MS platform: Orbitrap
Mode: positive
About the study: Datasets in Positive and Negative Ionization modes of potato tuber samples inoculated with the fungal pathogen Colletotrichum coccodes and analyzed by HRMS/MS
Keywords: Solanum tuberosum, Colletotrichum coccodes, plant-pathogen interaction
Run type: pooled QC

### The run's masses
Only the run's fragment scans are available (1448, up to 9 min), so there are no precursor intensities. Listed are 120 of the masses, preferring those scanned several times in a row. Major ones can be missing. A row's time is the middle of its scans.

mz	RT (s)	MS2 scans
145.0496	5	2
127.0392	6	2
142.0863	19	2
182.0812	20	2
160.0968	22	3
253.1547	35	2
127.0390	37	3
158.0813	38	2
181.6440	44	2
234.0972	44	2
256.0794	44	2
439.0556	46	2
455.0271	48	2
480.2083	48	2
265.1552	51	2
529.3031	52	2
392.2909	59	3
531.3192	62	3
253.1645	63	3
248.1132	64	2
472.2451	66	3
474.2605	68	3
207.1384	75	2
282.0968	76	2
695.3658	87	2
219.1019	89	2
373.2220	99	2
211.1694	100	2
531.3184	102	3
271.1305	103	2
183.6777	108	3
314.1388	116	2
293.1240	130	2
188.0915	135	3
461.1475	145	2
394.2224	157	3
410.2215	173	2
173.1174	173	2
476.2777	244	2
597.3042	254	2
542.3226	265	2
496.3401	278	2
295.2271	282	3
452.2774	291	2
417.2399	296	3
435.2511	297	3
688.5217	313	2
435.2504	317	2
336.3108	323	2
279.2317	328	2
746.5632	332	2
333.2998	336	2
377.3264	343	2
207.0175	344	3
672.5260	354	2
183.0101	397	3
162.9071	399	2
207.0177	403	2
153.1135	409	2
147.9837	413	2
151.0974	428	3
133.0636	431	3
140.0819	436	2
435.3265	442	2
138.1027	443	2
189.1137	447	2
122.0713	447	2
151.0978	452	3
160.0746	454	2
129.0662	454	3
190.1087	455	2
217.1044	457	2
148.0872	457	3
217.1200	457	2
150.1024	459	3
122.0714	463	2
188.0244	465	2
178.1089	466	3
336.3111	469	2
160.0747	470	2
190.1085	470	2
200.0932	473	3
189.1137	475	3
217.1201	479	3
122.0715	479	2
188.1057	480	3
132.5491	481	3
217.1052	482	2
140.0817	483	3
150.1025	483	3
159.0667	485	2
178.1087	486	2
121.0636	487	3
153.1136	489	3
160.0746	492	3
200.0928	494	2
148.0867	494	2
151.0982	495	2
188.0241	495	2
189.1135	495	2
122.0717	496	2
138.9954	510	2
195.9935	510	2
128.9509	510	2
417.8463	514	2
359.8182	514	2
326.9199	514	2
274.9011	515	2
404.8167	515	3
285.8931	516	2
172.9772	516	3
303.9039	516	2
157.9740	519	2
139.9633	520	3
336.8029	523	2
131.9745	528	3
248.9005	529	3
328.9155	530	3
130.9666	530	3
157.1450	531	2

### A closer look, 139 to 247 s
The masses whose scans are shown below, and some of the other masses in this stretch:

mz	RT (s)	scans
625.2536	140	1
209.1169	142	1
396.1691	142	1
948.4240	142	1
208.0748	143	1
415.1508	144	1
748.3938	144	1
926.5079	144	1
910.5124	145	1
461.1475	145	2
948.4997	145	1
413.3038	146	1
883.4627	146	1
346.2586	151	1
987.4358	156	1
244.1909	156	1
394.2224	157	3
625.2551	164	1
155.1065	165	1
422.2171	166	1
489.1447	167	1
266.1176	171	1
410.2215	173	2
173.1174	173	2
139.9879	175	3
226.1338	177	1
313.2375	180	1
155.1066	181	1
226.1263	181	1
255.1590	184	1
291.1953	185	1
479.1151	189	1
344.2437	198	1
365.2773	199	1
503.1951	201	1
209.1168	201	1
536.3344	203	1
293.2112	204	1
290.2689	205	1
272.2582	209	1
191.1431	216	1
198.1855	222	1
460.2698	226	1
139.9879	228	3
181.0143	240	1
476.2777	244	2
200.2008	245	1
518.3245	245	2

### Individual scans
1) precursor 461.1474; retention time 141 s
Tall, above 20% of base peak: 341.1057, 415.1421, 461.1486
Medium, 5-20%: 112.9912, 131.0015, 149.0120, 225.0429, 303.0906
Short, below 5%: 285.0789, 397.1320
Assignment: Mass differences fit CH2O2 to 415.1421. Formula candidates: C23H26ClN2O6+, score 0.29. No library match.

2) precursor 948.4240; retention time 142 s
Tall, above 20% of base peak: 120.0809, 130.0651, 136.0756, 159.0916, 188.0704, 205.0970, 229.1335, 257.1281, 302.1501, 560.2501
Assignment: Likely formula C49H57N9O11 ([M+H]+, ion C49H58N9O11+). (p = 0.89).
Peaks: 120.0809 C8H10N+ | 130.0651 C9H8N+ | 136.0756 C8H10NO+ | 159.0916 C10H11N2+ | 188.0704 C11H10NO2+ | 205.0970 C11H13N2O2+ | 229.1335 C14H17N2O+ | 257.1281 C15H17N2O2+ | 302.1501 C16H20N3O3+

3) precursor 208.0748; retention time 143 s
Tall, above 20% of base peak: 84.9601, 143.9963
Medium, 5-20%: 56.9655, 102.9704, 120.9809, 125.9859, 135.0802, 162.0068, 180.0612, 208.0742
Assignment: Reads as calcium adduct ion (CaC8H17O2Na+). (p = 0.62)

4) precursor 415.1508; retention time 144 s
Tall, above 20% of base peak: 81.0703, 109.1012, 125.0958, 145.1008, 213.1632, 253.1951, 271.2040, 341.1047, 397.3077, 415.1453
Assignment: Fragments with one fitting formula: 109.1012 C8H13+, 81.0703 C6H9+. No confident formula. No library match.

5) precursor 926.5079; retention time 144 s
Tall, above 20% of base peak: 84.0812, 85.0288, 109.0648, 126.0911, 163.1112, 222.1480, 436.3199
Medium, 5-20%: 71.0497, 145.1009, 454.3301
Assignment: Likely formula C47H75NO17 ([M+H]+, ion C47H76NO17+). (p = 0.82).
Peaks: 71.0497 C4H7O+ | 84.0812 C5H10N+ | 85.0288 C4H5O2+ | 109.0648 C7H9O+ | 126.0911 C7H12NO+ | 145.1009 C11H13+ | 163.1112 C11H15O+ | 436.3199 C26H44O5+• | 454.3301 C26H46O6+•

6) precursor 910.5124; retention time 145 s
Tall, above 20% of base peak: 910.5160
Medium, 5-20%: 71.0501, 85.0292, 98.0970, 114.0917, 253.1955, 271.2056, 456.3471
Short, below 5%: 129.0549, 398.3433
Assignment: Likely formula C47H75NO16 ([M+H]+, ion C47H76NO16+). (p = 0.86). Class: Steroids and steroid derivatives.
Peaks: 71.0501 C4H7O+ | 85.0292 C4H5O2+ | 98.0970 C6H12N+ | 114.0917 C6H12NO+ | 129.0549 C6H9O3+ | 253.1955 C19H25+ | 271.2056 C19H27O+ | 398.3433 C27H44NO+ | 456.3471 C29H46NO3+ | 910.5160 C47H76NO16+ (precursor)
Ranked candidates for C47H75NO16 [M+H]+: CC(=O)OC1CC(C)CN2C3CC4C5CC=C6CC(OC7OC(CO)C(OC8OC(C)C(O)C(O)C8O)C(O)C7OC7OC(C)C(O)C(O)C7O)CCC6(C)C5CCC4(C)C3C(C)C12: 0.25 | CC(=O)N1CC(C)CCC12OC1CC3C4CC=C5CC(OC6OC(CO)C(OC7OC(C)C(O)C(O)C7O)C(O)C6OC6OC(C)C(O)C(O)C6O)CCC5(C)C4CCC3(C)C1C2C (in silico): 0.11 | none of these: 0.64

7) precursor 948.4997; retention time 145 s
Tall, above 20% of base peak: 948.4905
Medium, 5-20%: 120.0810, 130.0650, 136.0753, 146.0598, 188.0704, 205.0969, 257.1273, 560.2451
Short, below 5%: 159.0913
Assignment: Fragments with one fitting formula: 130.0650 C9H8N+, 120.0810 C8H10N+. Possible markers: 130.0650 (indole methylene), 120.0810 (phenylalanine immonium). No confident formula. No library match.

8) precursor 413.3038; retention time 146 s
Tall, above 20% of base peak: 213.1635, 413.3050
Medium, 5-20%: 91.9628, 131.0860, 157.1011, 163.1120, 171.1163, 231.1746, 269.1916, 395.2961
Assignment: Likely formula C27H40O3 ([M+H]+, ion C27H41O3+). A better scan would help confirm this. (p = 0.74).
Peaks: 131.0860 C10H11+ | 157.1011 C12H13+ | 163.1120 C11H15O+ | 171.1163 C13H15+ | 213.1635 C16H21+ | 231.1746 C16H23O+ | 269.1916 C19H25O+ | 395.2961 C27H39O2+ (H2O lost) | 413.3050 C27H41O3+ (precursor)
Ranked candidates: Calcipotriol, C=C1C(=CC=C2CCCC3(C)C2CCC3C(C)C=CC(O)C2CC2)CC(O)CC1O as [M+H]+: 0.26 | dihydroxy-24-oxocalciol, C=C1C(=CC=C2CCCC3(C)C2CCC3C(C)CCC(=O)C(C)(C)O)CC(O)CC1O as [M+H-H2O]+: 0.05 | C=C1C(=CC=C2CCCC3(C)C2CCC3C(C)C=CC=C(C)CO)CC(O)CC1O as [M+H]+: 0.05 | C=C1C(=CC=C2CCCC3(C)C2CCC3C(C)C=CCC(C)(O)CO)CC(O)CC1O as [M+H-H2O]+: 0.04 | C=C1C(=CC=C2CCCC3(C)C2CCC3C(C)C=C2CCCC2O)CC(O)CC1O as [M+H]+: 0.04 | none of these: 0.56

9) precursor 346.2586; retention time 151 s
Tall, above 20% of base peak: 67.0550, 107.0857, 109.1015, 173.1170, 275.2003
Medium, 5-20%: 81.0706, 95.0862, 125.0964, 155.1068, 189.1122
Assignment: Likely formula C18H32O5 ([M+NH4]+, ion C18H36NO5+). (p = 0.86).
Peaks: 67.0550 C5H7+ | 81.0706 C6H9+ | 95.0862 C7H11+ | 107.0857 C8H11+ | 109.1015 C8H13+ | 125.0964 C8H13O+ | 155.1068 C9H15O2+ | 173.1170 C9H17O3+ | 189.1122 C9H17O4+ | 275.2003 C18H27O2+

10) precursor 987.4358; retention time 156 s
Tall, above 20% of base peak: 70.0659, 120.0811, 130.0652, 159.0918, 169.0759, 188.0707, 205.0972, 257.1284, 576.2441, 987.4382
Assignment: Best ion formula, uncertain: C51H59N10O11+. (p = 0.58).
Peaks: 70.0659 C4H8N+ | 120.0811 C8H10N+ | 130.0652 C9H8N+ | 159.0918 C10H11N2+ | 169.0759 C11H9N2+ | 188.0707 C11H10NO2+ | 205.0972 C11H13N2O2+ | 257.1284 C15H17N2O2+ | 987.4382 C51H59N10O11+ (precursor)

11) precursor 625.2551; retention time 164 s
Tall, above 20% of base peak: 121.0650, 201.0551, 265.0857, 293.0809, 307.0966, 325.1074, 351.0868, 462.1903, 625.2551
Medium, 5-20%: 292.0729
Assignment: [M+H]+ of C36H36N2O8; best candidate, uncertain: Grossamide or its isomer, COc1cc(C2Oc3c(OC)cc(C=CC(=O)NCCc4ccc(O)cc4)cc3C2C(=O)NCCc2ccc(O)cc2)ccc1O. (p = 0.54).
Peaks: 121.0650 C8H9O+ | 201.0551 C12H9O3+ | 265.0857 C17H13O3+ | 292.0729 C18H12O4+• | 293.0809 C18H13O4+ | 307.0966 C19H15O4+ | 325.1074 C19H17O5+ | 351.0868 C20H15O6+ | 462.1903 C27H28NO6+ | 625.2551 C36H37N2O8+ (precursor)
Ranked candidates for C36H36N2O8 [M+H]+: Grossamide or its isomer, COc1cc(C2Oc3c(OC)cc(C=CC(=O)NCCc4ccc(O)cc4)cc3C2C(=O)NCCc2ccc(O)cc2)ccc1O: 0.54 | COc1cc(C=C(C(=O)NCCc2ccc(O)cc2)C(=Cc2ccc(O)c(OC)c2)C(=O)NCCc2ccc(O)cc2)ccc1O: 0.03 | none of these: 0.43

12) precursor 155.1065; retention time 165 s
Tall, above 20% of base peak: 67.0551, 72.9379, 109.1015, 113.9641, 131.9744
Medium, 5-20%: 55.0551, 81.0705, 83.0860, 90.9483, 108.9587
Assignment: Likely formula C9H14O2 ([M+H]+, ion C9H15O2+). Much of the strong signal is not assigned to this ion.

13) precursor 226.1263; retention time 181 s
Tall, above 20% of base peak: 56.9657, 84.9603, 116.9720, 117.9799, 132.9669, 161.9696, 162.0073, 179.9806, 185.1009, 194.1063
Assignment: No confident formula. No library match.

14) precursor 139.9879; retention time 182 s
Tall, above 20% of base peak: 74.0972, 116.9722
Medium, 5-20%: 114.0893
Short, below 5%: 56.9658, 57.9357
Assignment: Likely inorganic or metal-containing ion. A better scan would help confirm this. (p = 0.78)

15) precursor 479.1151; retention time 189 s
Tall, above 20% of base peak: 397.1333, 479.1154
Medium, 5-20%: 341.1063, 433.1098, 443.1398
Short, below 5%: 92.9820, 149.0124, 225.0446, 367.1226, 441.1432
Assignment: Mass differences fit HCl to 443.1398, CH2O2 to 433.1098. No confident formula. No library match.

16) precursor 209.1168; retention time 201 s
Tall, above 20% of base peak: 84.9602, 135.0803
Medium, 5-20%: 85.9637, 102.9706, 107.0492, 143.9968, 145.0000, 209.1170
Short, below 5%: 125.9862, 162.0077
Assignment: Best ion formula, uncertain: C12H17O3+. This spectrum alone may not be enough to confirm it. (p = 0.75).
Peaks: 107.0492 C7H7O+ | 135.0803 C9H11O+ (C3H6O2 lost) | 209.1170 C12H17O3+ (precursor)

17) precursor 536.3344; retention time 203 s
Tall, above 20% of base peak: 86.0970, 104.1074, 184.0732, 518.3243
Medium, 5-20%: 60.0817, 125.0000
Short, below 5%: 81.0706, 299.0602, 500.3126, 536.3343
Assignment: Tentatively the lipid LPC 18:2;O (C26H50NO8P, [M+H]+). (p = 0.95).
Peaks: 60.0817 C3H10N+ | 86.0970 C5H12N+ | 104.1074 C5H14NO+ | 125.0000 C2H6O4P+ | 184.0732 C5H15NO4P+ | 518.3243 C26H49NO7P+ (H2O lost) | 536.3343 C26H51NO8P+ (precursor)

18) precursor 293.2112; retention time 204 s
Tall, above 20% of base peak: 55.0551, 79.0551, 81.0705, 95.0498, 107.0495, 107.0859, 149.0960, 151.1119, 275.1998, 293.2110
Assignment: Ion formula C18H29O3+; adduct and structure open. (p = 1.00).
Peaks: 55.0551 C4H7+ | 79.0551 C6H7+ | 81.0705 C6H9+ | 95.0498 C6H7O+ | 107.0495 C7H7O+ | 107.0859 C8H11+ | 149.0960 C10H13O+ | 151.1119 C10H15O+ | 293.2110 C18H29O3+ (precursor)

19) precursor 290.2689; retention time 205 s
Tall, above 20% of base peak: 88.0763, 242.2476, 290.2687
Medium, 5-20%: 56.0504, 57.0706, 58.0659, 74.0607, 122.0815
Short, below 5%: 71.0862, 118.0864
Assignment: Likely formula C16H35NO3 ([M+H]+, ion C16H36NO3+). (p = 0.88).
Peaks: 56.0504 C3H6N+ | 57.0706 C4H9+ | 58.0659 C3H8N+ | 71.0862 C5H11+ | 74.0607 C3H8NO+ | 88.0763 C4H10NO+ | 118.0864 C5H12NO2+ | 122.0815 C4H12NO3+ | 242.2476 C15H32NO+ (CH4O2 lost) | 290.2687 C16H36NO3+ (precursor)
Ranked candidates for C16H35NO3 [M+H]+: N,N-bis(2-hydroxyethyl)dodecan-1-amine oxide, CCCCCCCCCCCC[N+]([O-])(CCO)CCO: 0.49 | none of these: 0.51

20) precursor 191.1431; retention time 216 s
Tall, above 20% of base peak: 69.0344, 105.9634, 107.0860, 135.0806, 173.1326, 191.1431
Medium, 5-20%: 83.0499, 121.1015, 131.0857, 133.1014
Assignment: Likely formula C13H18O ([M+H]+, ion C13H19O+). (p = 0.86).
Peaks: 69.0344 C4H5O+ | 83.0499 C5H7O+ | 107.0860 C8H11+ (C5H8O lost) | 121.1015 C9H13+ (C4H6O lost) | 131.0857 C10H11+ (C3H8O lost) | 133.1014 C10H13+ (C3H6O lost) | 135.0806 C9H11O+ (C4H8 lost) | 173.1326 C13H17+ (H2O lost) | 191.1431 C13H19O+ (precursor)
Ranked candidates for C13H18O [M+H]+: Damascenone, CC=CC(=O)C1=C(C)C=CCC1(C)C: 0.42 | 4-[(E)-but-2-enylidene]-3,5,5-trimethylcyclohex-2-en-1-one, CC=CC=C1C(C)=CC(=O)CC1(C)C: 0.19 | 1,5,9-trimethylbicyclo[4.3.1]deca-4,8-dien-3-one, CC1=CC(=O)CC2(C)CC1CC=C2C: 0.06 | 4,8,8a-trimethyl-1,4a,5,6-tetrahydronaphthalen-2-one, CC1=CC(=O)CC2(C)C(C)=CCCC12: 0.05 | none of these: 0.28

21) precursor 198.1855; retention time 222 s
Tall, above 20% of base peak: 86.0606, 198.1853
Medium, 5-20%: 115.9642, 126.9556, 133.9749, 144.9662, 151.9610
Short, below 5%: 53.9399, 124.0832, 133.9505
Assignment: Likely formula C12H23NO ([M+H]+, ion C12H24NO+).

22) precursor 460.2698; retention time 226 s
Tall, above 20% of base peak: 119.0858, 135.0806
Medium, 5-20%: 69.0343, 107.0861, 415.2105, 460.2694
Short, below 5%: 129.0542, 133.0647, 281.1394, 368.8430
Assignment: Fragments with one fitting formula: 135.0806 C9H11O+, 119.0858 C9H11+, 107.0861 C8H11+, 69.0343 C4H5O+. No confident formula. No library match.

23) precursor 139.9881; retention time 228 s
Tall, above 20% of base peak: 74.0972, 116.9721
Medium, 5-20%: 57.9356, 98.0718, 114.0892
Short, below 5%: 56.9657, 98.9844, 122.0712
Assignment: Likely inorganic or metal-containing ion. A better scan would help confirm this. (p = 0.78)

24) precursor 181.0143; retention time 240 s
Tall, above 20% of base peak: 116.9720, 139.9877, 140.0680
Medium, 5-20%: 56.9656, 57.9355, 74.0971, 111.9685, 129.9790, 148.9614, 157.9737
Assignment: Likely inorganic or metal-containing ion. (p = 0.80)

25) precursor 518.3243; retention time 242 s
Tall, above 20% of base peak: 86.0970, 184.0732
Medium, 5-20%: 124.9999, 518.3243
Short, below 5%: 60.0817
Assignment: Likely formula C26H48NO7P ([M+H]+, ion C26H49NO7P+). (p = 0.78).
Peaks: 60.0817 C3H10N+ | 86.0970 C5H12N+ | 124.9999 C2H6O4P+ | 184.0732 C5H15NO4P+ | 518.3243 C26H49NO7P+ (precursor)

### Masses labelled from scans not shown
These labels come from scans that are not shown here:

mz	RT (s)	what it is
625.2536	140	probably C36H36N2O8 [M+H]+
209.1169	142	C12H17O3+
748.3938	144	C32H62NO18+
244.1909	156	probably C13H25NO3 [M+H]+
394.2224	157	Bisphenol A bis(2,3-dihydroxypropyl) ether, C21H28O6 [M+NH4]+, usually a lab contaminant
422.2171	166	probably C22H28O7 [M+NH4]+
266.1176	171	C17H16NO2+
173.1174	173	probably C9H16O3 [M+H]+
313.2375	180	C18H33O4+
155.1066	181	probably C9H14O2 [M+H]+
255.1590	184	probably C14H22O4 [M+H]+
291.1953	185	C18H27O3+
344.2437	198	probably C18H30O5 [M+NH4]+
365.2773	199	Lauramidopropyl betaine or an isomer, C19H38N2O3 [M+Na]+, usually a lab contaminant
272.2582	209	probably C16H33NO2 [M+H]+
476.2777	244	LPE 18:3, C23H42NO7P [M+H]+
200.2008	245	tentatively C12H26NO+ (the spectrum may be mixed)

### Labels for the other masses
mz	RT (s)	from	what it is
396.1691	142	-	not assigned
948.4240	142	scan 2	probably C49H57N9O11 [M+H]+
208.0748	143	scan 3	probably a calcium adduct ion
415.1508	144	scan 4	not assigned
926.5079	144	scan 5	probably C47H75NO17 [M+H]+
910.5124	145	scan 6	probably C47H75NO16 [M+H]+
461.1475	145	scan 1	not assigned
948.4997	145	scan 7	not assigned
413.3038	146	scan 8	probably C27H40O3 [M+H]+
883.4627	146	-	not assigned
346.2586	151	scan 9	probably C18H32O5 [M+NH4]+
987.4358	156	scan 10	tentatively C51H59N10O11+
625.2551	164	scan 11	tentatively Grossamide or its isomer, C36H36N2O8 [M+H]+
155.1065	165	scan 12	probably C9H14O2 [M+H]+ (the spectrum may be mixed)
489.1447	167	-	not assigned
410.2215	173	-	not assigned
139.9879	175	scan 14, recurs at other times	probably an inorganic or metal-containing ion (perhaps background, or a peak's tail)
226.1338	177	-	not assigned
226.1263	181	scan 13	not assigned
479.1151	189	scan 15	not assigned
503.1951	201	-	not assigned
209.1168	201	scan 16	tentatively C12H17O3+
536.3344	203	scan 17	tentatively LPC 18:2;O, C26H50NO8P [M+H]+
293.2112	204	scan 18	C18H29O3+
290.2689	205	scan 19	probably C16H35NO3 [M+H]+
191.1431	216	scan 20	probably C13H18O [M+H]+
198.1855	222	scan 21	probably C12H23NO [M+H]+
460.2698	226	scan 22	not assigned
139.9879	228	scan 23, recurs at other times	probably an inorganic or metal-containing ion (perhaps background, or a peak's tail)
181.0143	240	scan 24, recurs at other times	probably an inorganic or metal-containing ion (perhaps background, or a peak's tail)
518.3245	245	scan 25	probably C26H48NO7P [M+H]+